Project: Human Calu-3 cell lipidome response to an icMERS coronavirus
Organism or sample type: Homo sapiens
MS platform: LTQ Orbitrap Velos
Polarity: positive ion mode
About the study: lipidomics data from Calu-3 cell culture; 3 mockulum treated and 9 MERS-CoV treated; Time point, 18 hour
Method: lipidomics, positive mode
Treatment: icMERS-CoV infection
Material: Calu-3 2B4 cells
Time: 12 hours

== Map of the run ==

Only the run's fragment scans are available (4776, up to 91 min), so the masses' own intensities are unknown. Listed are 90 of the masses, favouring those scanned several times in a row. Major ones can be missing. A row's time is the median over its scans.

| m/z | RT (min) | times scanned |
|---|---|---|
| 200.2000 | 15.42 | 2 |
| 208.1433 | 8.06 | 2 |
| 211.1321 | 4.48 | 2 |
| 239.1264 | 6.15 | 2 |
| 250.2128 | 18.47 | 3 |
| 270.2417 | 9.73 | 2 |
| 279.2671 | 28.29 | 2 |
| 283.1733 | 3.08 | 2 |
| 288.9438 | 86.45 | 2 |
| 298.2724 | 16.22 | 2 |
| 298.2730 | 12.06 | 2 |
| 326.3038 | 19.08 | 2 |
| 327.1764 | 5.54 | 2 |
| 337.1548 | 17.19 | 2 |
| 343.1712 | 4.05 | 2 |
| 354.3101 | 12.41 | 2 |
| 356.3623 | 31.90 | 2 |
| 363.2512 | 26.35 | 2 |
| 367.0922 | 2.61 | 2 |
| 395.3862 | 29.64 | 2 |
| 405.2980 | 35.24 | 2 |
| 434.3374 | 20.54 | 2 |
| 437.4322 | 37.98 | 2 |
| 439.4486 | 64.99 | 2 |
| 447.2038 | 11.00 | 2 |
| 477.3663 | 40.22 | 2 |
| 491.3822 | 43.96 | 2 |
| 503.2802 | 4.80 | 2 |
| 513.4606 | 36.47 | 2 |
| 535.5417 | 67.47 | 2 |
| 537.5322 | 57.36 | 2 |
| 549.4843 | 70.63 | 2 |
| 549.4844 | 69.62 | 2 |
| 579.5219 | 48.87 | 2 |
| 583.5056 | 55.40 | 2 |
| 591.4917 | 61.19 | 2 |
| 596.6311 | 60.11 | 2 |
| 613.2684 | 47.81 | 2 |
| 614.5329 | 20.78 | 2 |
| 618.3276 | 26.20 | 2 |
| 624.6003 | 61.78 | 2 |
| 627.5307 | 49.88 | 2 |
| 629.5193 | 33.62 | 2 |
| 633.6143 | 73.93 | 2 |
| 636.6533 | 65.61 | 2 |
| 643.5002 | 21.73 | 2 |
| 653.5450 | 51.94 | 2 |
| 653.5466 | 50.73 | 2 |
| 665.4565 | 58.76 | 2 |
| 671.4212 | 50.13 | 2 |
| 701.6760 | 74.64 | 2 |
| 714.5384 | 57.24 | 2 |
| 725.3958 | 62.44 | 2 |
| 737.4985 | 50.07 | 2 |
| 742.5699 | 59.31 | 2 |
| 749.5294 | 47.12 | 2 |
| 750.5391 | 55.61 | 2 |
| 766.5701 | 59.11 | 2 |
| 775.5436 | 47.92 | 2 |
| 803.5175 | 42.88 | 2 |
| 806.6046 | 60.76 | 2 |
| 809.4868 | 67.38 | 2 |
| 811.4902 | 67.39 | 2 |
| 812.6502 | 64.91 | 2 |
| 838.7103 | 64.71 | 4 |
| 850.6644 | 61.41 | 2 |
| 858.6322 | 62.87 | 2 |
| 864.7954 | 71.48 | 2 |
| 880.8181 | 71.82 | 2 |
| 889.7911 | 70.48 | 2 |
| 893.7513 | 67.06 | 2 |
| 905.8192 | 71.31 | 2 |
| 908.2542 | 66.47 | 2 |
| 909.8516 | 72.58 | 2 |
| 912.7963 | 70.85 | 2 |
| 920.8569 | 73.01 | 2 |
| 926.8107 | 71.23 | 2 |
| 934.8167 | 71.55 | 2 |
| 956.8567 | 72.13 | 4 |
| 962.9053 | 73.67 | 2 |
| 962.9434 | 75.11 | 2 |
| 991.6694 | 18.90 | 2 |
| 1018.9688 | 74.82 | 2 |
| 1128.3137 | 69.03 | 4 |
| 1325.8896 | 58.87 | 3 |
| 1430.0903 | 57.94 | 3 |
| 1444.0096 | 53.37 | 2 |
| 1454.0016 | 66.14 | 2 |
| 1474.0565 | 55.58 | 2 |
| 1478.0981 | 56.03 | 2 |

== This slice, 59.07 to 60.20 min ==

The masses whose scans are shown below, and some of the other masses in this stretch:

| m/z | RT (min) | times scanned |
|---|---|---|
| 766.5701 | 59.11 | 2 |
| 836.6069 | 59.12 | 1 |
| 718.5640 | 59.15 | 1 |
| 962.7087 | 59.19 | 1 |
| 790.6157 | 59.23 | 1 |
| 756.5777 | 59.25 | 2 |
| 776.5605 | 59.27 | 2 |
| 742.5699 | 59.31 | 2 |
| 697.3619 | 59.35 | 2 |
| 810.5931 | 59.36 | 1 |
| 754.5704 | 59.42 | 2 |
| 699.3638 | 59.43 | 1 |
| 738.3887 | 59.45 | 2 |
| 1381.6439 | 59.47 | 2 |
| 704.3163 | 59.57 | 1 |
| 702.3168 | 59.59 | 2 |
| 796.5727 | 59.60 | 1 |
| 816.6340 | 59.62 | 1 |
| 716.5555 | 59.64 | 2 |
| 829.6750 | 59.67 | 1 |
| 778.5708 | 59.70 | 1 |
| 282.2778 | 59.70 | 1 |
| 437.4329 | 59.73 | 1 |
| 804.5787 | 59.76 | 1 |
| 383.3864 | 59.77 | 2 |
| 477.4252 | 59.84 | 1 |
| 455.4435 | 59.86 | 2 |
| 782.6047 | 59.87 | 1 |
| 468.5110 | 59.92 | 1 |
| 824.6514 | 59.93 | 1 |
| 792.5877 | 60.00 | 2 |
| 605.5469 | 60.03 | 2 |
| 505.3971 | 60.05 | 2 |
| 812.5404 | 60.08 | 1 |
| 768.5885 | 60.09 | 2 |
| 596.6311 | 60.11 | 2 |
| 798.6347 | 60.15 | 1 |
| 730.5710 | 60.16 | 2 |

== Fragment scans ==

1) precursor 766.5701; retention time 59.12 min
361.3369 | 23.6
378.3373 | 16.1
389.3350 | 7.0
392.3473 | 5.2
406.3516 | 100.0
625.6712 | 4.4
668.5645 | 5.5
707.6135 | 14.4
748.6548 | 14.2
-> Ion formula probably C44H81NO7P+. This scan alone may not settle the call.

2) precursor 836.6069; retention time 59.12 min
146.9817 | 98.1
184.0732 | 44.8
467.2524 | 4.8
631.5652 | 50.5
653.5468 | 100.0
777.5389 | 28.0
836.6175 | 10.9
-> Neutral losses: C3H9N to 777.5389. Formula: undetermined. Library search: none. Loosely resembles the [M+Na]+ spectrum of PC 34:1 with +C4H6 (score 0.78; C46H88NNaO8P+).

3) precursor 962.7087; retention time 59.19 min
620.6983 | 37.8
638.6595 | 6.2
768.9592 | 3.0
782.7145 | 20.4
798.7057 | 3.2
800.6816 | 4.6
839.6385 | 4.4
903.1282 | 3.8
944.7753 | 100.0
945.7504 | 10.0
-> Ion formula probably C52H100NO14+. This scan alone may not settle the call.

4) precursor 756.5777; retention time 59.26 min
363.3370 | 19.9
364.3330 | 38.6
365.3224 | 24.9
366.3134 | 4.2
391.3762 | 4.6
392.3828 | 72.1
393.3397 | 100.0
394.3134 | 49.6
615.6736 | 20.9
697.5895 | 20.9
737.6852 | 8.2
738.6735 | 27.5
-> Ion formula probably C43H81NO7P+. What was isolated is the M+2 isotope of that ion.

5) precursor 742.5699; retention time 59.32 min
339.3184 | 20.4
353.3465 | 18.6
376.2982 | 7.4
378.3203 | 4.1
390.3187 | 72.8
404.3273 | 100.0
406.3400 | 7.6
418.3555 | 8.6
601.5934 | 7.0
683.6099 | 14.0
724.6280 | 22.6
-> Composition C42H81NO7P+; not identified further. This scan alone may not settle the call.

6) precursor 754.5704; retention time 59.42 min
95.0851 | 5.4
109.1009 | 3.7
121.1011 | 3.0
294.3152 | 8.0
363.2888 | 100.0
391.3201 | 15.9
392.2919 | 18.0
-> Composition C43H81NO7P+; not identified further. Likely class: Glycerophospholipids.
Fragment ions:
- 392.2919: C20H43NO4P+
- 391.3201: C25H43O3+
- 363.2888: C23H39O3+
- 294.3152: C20H40N+
- 95.0851: C7H11+

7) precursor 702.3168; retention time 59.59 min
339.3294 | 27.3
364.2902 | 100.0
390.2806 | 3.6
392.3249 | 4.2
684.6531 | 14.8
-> C37H42F2N7O5+ fits the precursor's mass; [M+H]+ of C37H41F2N7O5. Structure not assigned.

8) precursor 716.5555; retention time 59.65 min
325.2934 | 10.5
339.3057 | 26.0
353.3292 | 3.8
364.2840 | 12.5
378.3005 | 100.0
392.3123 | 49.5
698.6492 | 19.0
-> C40H79NO7P+; most likely C40H78NO7P as [M+H]+. No structure assigned. This scan alone may not settle the call.
Fragment ions:
- 378.3005: C23H40NO3+
- 364.2840: C22H38NO3+
- 339.3057: C25H39+

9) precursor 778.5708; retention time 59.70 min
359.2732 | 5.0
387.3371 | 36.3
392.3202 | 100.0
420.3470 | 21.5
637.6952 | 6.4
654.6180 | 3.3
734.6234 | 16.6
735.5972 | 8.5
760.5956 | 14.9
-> A weak lead: PE 40:4, C45H82NO8P, [M+H-H2O]+. This scan alone may not settle the call.
Fragment ions:
- 420.3470: C26H46NO3+
- 359.2732: C27H35+

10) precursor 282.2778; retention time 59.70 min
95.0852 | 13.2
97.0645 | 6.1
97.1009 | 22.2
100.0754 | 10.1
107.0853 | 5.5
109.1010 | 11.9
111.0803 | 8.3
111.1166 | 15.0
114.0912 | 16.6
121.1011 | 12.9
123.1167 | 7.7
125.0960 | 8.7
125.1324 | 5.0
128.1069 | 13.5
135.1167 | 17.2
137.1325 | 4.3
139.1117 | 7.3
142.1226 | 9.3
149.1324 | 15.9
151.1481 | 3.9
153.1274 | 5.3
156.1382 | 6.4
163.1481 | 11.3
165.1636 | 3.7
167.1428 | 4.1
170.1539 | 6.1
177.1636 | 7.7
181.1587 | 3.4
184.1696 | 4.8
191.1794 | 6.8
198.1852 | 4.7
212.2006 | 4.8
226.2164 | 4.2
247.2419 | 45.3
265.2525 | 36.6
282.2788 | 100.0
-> A weak lead: FA 18:1 amide, C18H35NO, [M+H]+.
Fragment ions:
- 282.2788: C18H36NO+ precursor
- 265.2525: C18H33O+ loss of NH3
- 247.2419: C18H31+ loss of H2O + NH3
- 226.2164: C14H28NO+ loss of C4H8
- 212.2006: C13H26NO+ loss of C5H10
- 198.1852: C12H24NO+ loss of C6H12
- 184.1696: C11H22NO+ loss of C7H14
- 181.1587: C12H21O+
- 170.1539: C10H20NO+
- 167.1428: C11H19O+
- 165.1636: C12H21+
- 156.1382: C9H18NO+
- 153.1274: C10H17O+
- 151.1481: C11H19+
- 149.1324: C11H17+
- 142.1226: C8H16NO+
- 139.1117: C9H15O+
- 137.1325: C10H17+
- 135.1167: C10H15+
- 128.1069: C7H14NO+
- 125.1324: C9H17+
- 125.0960: C8H13O+
- 123.1167: C9H15+
- 121.1011: C9H13+
- 114.0912: C6H12NO+
- 111.1166: C8H15+
- 111.0803: C7H11O+
- 109.1010: C8H13+
- 107.0853: C8H11+
- 100.0754: C5H10NO+
- 97.1009: C7H13+
- 97.0645: C6H9O+
- 95.0852: C7H11+

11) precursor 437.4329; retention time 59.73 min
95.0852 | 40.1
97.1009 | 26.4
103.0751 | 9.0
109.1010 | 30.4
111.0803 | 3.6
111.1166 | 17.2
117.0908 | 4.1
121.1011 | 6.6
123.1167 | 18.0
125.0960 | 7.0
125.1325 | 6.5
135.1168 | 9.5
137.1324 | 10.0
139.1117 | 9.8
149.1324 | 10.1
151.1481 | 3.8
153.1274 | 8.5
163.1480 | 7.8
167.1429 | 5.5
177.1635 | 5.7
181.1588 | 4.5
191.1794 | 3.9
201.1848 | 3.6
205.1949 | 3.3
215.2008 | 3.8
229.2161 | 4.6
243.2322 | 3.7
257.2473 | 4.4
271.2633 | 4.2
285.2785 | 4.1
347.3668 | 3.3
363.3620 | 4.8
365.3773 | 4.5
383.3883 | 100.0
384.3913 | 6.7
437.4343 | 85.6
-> Formula candidates: C29H57O2+ 0.88. If right, neutral C29H56O2, [M+H]+. If C29H57O2+: assigned product ions: 383.3883 C25H51O2+, 365.3773 C25H49O+, 363.3620 C25H47O+, 285.2785 C18H37O2+, 271.2633 C17H35O2+, 257.2473 C16H33O2+, 229.2161 C14H29O2+, 181.1588 C12H21O+, 177.1635 C13H21+, 167.1429 C11H19O+, 163.1480 C12H19+, 153.1274 C10H17O+, 149.1324 C11H17+, 139.1117 C9H15O+, 137.1324 C10H17+, 135.1168 C10H15+, 125.1325 C9H17+, 125.0960 C8H13O+, 123.1167 C9H15+, 121.1011 C9H13+, 117.0908 C6H13O2+, 111.1166 C8H15+, 109.1010 C8H13+, 103.0751 C5H11O2+, 97.1009 C7H13+, 95.0852 C7H11+. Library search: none.

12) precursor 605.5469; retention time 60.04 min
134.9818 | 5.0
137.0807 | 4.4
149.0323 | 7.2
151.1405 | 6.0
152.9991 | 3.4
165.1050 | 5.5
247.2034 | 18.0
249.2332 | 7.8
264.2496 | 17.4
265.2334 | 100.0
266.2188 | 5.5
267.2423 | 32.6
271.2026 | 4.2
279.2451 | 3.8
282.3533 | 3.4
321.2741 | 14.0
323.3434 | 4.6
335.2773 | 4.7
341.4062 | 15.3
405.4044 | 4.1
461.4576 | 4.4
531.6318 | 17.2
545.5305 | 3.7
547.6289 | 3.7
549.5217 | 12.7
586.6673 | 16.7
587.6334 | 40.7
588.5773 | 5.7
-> Ion formula probably C39H73O4+. This scan alone may not settle the call.

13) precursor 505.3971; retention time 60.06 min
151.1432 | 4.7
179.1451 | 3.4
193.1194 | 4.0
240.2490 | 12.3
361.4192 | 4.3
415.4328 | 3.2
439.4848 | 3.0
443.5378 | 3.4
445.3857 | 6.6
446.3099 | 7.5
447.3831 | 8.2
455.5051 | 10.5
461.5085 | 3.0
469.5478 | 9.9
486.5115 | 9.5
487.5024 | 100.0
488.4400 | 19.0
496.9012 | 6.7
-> Ion formula probably C30H53N2O4+. This scan alone may not settle the call.

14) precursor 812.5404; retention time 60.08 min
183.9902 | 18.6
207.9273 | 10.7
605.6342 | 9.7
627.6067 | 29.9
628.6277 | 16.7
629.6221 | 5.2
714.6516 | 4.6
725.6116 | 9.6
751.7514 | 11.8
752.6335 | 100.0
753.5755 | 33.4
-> Ion formula probably C44H79NO10P+. This scan alone may not settle the call. Much of the strong signal is not assigned to this ion.

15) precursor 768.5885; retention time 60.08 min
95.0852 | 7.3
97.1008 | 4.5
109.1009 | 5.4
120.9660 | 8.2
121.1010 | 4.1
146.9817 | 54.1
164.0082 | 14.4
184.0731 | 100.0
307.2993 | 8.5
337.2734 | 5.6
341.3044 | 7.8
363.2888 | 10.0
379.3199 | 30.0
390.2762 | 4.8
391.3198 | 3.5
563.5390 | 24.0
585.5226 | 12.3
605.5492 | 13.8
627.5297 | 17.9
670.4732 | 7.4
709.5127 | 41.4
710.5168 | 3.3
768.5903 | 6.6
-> A weak lead: PC 36:2, C44H84NO8P, [M+H-H2O]+. This scan alone may not settle the call.
Fragment ions:
- 768.5903: C44H83NO7P+ precursor
- 709.5127: C41H74O7P+ loss of C3H9N
- 605.5492: C39H73O4+
- 585.5226: C39H69O3+
- 563.5390: C37H71O3+
- 390.2762: C20H41NO4P+
- 379.3199: C24H43O3+
- 363.2888: C23H39O3+
- 341.3044: C21H41O3+
- 337.2734: C21H37O3+
- 307.2993: C21H39O+
- 184.0731: C5H15NO4P+
- 121.1010: C9H13+
- 109.1009: C8H13+
- 97.1008: C7H13+
- 95.0852: C7H11+

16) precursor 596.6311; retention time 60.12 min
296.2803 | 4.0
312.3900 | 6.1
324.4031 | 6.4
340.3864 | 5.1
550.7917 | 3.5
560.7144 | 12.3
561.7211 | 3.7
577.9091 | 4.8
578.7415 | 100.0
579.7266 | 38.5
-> Likely inorganic or metal-containing ion.

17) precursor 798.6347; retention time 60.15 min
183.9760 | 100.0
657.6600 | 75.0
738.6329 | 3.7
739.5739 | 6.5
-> Ion formula probably C46H89NO7P+. This scan alone may not settle the call.

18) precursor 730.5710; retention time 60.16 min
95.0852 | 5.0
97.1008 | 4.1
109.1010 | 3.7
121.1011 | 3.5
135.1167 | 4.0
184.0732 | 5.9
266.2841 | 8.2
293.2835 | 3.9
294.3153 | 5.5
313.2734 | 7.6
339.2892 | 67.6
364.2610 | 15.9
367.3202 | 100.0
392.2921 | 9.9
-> Composition C41H81NO7P+; not identified further.
Fragment ions:
- 392.2921: C20H43NO4P+
- 367.3202: C23H43O3+
- 364.2610: C18H39NO4P+
- 339.2892: C21H39O3+
- 313.2734: C19H37O3+
- 294.3153: C20H40N+
- 266.2841: C18H36N+
- 184.0732: C5H15NO4P+
- 97.1008: C7H13+
- 95.0852: C7H11+

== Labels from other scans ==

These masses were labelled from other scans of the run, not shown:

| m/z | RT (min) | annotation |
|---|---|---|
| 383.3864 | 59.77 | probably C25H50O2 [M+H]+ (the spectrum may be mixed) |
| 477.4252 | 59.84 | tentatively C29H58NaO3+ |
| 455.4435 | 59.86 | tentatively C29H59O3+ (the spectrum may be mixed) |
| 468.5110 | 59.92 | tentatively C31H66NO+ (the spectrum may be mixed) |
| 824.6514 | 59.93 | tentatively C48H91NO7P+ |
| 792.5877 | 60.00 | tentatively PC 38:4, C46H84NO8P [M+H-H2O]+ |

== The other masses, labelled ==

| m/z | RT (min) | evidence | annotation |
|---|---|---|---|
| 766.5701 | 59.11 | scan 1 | tentatively C44H81NO7P+ |
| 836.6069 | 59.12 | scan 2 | no label |
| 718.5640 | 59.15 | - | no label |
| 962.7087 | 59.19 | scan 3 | tentatively C52H100NO14+ |
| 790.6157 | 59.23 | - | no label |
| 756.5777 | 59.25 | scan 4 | perhaps an isotope peak of C43H81NO7P+ |
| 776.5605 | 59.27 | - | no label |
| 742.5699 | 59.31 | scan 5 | probably C42H81NO7P+ |
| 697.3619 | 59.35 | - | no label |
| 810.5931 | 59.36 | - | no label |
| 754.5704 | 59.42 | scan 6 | C43H81NO7P+ |
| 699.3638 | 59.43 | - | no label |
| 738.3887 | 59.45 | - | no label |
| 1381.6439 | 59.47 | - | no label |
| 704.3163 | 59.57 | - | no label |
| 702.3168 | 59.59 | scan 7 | probably C37H41F2N7O5 [M+H]+ |
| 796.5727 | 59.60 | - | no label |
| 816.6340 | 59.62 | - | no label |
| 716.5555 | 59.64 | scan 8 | probably C40H78NO7P [M+H]+ |
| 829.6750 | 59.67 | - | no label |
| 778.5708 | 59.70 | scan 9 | tentatively PE 40:4, C45H82NO8P [M+H-H2O]+ |
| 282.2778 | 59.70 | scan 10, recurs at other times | tentatively FA 18:1 amide, C18H35NO [M+H]+, usually a lab contaminant (perhaps background, or a peak's tail) |
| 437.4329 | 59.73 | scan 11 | no label |
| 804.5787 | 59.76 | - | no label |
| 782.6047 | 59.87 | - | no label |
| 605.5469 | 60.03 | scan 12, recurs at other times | tentatively C39H73O4+ (perhaps background, or a peak's tail) |
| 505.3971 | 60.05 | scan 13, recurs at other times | tentatively C30H53N2O4+ (perhaps background, or a peak's tail) |
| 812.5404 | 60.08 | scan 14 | tentatively C44H79NO10P+ (the spectrum may be mixed) |
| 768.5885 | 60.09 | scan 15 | tentatively PC 36:2, C44H84NO8P [M+H-H2O]+ |
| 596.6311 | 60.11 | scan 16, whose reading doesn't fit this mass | no label |
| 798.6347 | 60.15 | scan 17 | tentatively C46H89NO7P+ |
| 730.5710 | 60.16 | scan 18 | C41H81NO7P+ |